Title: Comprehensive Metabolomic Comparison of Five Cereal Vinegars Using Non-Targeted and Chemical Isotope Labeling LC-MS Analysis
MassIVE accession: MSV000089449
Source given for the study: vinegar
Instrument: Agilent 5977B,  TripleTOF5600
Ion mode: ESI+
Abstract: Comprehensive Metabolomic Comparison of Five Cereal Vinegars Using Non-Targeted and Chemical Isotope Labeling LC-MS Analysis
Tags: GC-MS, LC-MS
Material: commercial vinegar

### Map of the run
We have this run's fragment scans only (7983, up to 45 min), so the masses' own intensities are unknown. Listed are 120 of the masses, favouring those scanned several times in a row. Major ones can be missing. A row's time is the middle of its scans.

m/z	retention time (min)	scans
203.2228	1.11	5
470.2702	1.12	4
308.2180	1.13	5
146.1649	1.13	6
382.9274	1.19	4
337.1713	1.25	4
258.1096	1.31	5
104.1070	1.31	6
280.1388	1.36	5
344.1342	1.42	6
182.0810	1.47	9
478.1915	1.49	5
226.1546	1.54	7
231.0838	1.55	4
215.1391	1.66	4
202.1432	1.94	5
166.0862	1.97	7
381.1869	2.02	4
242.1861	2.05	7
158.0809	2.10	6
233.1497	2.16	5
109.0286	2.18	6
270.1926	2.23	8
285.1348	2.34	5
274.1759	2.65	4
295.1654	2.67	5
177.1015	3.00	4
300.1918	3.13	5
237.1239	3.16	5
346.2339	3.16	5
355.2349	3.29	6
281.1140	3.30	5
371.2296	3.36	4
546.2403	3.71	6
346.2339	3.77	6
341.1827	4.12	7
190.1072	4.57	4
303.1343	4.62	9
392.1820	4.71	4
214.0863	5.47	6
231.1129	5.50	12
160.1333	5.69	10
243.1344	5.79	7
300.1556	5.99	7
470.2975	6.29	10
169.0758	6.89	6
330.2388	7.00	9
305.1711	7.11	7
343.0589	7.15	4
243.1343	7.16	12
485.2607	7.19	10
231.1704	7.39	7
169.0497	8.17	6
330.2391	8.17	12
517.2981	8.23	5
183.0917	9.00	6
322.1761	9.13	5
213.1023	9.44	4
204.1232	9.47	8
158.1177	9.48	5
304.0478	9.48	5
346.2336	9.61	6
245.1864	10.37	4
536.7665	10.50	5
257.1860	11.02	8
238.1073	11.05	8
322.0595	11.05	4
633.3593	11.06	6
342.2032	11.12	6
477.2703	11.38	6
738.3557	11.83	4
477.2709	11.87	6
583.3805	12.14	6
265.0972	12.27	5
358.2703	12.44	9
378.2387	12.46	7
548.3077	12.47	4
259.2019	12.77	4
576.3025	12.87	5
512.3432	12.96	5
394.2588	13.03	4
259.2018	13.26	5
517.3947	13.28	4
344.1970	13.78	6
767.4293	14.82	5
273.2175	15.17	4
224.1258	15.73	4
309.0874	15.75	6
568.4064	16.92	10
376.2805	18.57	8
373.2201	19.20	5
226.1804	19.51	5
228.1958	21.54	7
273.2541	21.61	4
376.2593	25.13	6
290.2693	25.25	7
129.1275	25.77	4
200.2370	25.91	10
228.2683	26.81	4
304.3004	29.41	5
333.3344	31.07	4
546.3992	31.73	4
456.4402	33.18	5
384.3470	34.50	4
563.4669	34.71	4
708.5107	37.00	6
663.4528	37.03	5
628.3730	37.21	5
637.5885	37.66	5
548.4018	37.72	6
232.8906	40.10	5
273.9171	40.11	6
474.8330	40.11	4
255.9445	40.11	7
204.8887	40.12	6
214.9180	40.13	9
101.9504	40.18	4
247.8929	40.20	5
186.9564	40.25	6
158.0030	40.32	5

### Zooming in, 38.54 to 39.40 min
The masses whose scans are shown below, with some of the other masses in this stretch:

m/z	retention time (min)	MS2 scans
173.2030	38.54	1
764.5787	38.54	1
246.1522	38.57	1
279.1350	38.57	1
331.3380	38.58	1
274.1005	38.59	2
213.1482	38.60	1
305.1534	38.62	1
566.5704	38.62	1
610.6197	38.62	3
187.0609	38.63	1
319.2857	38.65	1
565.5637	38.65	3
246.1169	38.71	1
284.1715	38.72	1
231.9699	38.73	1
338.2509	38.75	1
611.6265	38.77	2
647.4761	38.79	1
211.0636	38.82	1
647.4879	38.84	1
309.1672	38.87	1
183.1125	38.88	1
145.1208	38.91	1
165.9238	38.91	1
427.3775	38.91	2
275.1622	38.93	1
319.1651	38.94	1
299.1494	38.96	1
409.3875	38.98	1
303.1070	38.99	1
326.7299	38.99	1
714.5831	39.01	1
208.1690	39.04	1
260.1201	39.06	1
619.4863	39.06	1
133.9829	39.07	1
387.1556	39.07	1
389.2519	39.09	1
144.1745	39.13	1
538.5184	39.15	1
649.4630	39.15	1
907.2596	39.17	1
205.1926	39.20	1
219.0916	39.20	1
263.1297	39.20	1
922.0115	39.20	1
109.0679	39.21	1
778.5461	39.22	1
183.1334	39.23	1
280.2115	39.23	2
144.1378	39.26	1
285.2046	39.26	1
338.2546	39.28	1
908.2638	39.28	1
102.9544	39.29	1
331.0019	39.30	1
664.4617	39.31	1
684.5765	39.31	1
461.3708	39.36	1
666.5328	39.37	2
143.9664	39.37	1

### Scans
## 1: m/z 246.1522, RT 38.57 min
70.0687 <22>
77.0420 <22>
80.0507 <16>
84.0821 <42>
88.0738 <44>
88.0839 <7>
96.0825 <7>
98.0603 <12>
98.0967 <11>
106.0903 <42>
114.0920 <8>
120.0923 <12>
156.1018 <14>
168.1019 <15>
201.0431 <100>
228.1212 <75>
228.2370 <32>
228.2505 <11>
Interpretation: Fragments with one fitting formula: 98.0967 C6H12N+, 84.0821 C5H10N+. Commonly read as 84.0821 (lysine or pipecolate immonium), though other structures fit. No formula scored well. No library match.

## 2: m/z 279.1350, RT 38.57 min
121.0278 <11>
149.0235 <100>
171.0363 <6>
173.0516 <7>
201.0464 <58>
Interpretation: Candidate ion formulas, none certain: C11H23N2O4S+, score 0.14. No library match.

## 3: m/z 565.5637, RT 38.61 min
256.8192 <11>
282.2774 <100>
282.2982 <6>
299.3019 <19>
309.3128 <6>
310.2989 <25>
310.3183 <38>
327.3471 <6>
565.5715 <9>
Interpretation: Composition C36H73N2O2+; not identified further. A better scan would help confirm this.

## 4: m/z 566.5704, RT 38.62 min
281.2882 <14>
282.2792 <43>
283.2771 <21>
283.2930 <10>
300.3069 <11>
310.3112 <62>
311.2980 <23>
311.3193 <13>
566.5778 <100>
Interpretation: Ion C36H73N2O2+, likely [M+H]+ of C36H72N2O2; structure open. The selected precursor is its M+1 isotope peak.

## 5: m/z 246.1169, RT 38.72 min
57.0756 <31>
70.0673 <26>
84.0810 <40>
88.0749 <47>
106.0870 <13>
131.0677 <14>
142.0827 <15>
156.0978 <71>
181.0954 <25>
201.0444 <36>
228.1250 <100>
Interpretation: Fragments with one fitting formula: 106.0870 C4H12NO2+, 88.0749 C4H10NO+, 84.0810 C5H10N+. Commonly read as 84.0810 (lysine or pipecolate immonium), though other structures fit. No formula scored well. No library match.

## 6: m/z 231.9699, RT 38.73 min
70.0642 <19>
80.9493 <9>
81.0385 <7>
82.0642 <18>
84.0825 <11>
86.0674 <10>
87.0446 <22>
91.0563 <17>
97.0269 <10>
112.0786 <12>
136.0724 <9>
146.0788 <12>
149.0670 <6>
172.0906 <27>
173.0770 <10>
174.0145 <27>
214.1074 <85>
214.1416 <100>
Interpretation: No formula scored well. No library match.

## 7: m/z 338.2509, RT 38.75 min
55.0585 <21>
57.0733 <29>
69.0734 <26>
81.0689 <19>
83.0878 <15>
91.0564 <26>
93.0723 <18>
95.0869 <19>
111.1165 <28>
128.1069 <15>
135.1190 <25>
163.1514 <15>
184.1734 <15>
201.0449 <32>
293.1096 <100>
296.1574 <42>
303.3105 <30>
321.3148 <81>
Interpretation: Best ion formula, uncertain: C20H36NOS+. Some main peaks are unassigned, so the spectrum may be mixed.

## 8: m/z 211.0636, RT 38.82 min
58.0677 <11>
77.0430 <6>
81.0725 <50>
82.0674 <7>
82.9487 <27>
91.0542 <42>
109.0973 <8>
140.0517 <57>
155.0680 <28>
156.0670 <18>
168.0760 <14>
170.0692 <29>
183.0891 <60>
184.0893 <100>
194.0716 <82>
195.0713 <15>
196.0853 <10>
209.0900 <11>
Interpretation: Fragments with one fitting formula: 91.0542 C7H7+. Commonly read as 91.0542 (benzyl or tropylium), though other structures fit. No formula scored well. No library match.

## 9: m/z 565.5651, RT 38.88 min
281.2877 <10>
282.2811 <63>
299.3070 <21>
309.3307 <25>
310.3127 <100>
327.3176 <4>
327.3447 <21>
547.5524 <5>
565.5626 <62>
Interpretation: Candidate ion formulas, none certain: C36H73N2O2+, score 0.68. Top candidate: [M+H]+ of C36H72N2O2. Under C36H73N2O2+: fragment formulas: 310.3127 C20H40NO+, 299.3070 C18H39N2O+, 282.2811 C18H36NO+. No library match.

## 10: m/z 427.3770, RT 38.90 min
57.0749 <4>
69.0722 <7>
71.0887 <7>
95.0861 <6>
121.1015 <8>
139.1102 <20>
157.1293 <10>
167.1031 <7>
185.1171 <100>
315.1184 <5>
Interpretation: Ion C26H51O4+, likely [M+H]+ of C26H50O4; structure open. Likely class: Fatty Acyls. A better scan would help confirm this.
Candidates for C26H50O4 [M+H]+, with the chance of each:
0.06 bis (2ethylhexyl) sebacate, CCCCC(CC)COC(=O)CCCCCCCCC(=O)OCC(CC)CCCC
0.05 Dioctyl sebacate, CCCCCCCCOC(=O)CCCCCCCCC(=O)OCCCCCCCC
0.89 not listed
Peak assignments:
185.1171: C10H17O3+
121.1015: C9H13+
95.0861: C7H11+

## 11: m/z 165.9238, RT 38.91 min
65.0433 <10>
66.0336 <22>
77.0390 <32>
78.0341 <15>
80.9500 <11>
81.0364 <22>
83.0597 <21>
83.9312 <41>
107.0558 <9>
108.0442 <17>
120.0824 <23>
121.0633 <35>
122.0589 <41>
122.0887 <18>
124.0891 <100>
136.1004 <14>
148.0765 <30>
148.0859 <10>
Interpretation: No formula scored well. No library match.

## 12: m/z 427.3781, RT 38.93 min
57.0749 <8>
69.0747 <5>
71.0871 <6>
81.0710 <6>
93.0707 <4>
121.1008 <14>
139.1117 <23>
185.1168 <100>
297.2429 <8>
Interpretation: Ion C26H51O4+, likely [M+H]+ of C26H50O4; structure open. Likely class: Fatty Acyls.
Candidates for C26H50O4 [M+H]+, with the chance of each:
0.07 bis (2ethylhexyl) sebacate, CCCCC(CC)COC(=O)CCCCCCCCC(=O)OCC(CC)CCCC
0.06 Dioctyl sebacate, CCCCCCCCOC(=O)CCCCCCCCC(=O)OCCCCCCCC
0.87 not listed
Peak assignments:
297.2429: C18H33O3+ (C8H18O lost)
185.1168: C10H17O3+
139.1117: C9H15O+
121.1008: C9H13+
93.0707: C7H9+
81.0710: C6H9+

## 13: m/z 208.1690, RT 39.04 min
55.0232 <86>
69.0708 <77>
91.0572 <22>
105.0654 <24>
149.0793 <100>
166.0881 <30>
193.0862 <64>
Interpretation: Fragments with one fitting formula: 69.0708 C5H9+. No formula scored well. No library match.

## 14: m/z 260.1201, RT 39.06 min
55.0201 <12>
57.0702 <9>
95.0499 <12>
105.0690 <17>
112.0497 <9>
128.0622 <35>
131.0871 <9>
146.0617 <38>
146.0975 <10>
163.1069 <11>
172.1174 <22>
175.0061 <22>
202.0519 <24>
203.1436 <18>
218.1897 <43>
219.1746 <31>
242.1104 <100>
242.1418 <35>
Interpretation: Precursor loses H2O to 242.1104. Fragments with one fitting formula: 163.1069 C6H15N2O3+, 146.0975 C10H12N+, 57.0702 C4H9+. No formula scored well. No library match.

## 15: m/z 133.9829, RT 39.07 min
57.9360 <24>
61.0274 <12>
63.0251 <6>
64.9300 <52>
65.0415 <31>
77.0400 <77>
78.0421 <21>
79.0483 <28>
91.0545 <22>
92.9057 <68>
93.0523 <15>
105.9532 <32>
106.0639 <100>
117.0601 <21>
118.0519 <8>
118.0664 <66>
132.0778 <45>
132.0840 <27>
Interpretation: No formula scored well. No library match.

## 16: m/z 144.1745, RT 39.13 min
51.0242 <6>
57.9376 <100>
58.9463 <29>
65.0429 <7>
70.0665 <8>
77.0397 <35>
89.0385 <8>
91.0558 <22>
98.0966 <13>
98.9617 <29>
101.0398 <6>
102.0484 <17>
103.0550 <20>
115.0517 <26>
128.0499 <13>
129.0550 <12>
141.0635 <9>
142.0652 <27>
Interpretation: No formula scored well. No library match.

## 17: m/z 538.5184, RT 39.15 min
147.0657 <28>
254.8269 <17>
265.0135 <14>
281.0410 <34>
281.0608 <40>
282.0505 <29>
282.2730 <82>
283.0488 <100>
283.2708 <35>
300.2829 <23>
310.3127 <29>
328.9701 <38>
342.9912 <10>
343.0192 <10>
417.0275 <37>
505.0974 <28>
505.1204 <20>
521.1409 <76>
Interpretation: Best ion formula, uncertain: C34H68NO3+. Some main peaks are unassigned, so the spectrum may be mixed.

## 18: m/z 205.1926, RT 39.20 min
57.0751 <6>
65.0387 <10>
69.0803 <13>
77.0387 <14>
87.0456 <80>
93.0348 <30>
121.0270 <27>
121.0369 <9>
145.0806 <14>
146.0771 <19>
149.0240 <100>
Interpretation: No formula scored well. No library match.

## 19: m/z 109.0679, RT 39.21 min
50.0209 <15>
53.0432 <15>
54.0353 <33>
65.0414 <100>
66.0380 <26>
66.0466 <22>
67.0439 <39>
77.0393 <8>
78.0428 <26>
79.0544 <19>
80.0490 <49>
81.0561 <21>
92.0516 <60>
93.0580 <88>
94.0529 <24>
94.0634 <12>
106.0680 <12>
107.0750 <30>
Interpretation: No formula scored well. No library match.

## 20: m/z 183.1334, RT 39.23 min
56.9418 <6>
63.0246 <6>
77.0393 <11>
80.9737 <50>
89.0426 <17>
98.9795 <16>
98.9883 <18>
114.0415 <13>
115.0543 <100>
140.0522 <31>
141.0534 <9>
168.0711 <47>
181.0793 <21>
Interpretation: No formula scored well. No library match.

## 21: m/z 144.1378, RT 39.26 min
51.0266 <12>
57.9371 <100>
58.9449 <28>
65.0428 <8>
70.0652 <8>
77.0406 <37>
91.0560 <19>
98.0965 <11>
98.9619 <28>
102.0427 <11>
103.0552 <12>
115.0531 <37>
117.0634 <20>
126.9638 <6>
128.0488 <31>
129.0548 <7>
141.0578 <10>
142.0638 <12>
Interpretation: Best ion formula, uncertain: C8H18NO+. Some main peaks are unassigned, so the spectrum may be mixed.

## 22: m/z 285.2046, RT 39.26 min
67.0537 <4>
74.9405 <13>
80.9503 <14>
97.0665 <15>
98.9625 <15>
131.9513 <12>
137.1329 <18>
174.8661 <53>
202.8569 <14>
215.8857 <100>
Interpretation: Best ion formula, uncertain: C16H29O4+. This ion alone may not settle the call.

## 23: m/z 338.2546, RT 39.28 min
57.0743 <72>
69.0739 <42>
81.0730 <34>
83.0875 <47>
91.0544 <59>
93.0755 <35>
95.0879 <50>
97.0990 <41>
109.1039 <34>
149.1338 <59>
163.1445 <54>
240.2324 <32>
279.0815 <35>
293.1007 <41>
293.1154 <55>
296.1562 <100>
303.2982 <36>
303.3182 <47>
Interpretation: Fragments with one fitting formula: 149.1338 C11H17+, 91.0544 C7H7+. Commonly read as 91.0544 (benzyl or tropylium), though other structures fit. No formula scored well. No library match.

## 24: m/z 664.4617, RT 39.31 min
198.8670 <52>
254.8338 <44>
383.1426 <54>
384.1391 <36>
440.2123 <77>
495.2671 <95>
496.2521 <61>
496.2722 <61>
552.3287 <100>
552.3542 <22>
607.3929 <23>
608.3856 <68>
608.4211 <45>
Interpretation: Candidate ion formulas, none certain: C34H66NO11+, score 0.13. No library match.

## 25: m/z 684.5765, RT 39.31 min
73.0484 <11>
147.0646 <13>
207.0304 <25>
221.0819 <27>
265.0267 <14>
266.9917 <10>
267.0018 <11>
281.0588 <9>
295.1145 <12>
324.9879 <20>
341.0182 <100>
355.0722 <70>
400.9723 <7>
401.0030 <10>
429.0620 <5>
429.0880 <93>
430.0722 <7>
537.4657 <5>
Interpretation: Likely siloxane background ion.

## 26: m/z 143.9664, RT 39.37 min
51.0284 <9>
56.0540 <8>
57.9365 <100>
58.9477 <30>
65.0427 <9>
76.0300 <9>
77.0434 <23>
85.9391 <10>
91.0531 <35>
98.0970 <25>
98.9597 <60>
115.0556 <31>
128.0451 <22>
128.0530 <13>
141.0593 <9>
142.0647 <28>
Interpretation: No formula scored well. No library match.

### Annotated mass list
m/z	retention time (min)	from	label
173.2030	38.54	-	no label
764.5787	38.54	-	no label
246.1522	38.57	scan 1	no label
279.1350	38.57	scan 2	no label
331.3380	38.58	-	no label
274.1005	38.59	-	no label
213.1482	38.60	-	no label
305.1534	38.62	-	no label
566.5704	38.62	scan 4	perhaps an isotope peak of C36H73N2O2+
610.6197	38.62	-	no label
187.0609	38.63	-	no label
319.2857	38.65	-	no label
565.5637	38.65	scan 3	probably C36H73N2O2+
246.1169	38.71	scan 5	no label
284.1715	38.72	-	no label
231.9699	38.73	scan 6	no label
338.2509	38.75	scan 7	tentatively C20H36NOS+ (the spectrum may be mixed)
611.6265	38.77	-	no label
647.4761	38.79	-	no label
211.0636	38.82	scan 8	no label
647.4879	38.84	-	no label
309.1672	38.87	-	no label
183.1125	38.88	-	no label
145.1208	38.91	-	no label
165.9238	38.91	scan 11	no label
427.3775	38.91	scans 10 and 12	probably C26H50O4 [M+H]+
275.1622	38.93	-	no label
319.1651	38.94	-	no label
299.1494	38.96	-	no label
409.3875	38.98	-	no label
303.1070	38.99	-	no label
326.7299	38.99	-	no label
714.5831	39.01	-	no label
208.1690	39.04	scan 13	no label
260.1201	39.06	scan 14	no label
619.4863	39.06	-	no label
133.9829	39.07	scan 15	no label
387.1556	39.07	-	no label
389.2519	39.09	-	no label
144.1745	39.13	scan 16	no label
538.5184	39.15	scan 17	tentatively C34H68NO3+ (the spectrum may be mixed)
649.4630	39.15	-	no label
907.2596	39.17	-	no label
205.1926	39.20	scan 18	no label
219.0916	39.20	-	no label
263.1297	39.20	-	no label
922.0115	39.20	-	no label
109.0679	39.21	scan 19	no label
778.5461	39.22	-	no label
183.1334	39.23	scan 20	no label
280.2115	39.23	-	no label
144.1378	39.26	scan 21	tentatively C8H18NO+ (the spectrum may be mixed)
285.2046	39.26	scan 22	tentatively C16H29O4+
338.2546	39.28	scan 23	no label
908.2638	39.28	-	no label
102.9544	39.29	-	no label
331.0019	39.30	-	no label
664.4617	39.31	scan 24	no label
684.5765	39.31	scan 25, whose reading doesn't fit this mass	no label
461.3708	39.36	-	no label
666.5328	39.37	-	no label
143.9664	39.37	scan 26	no label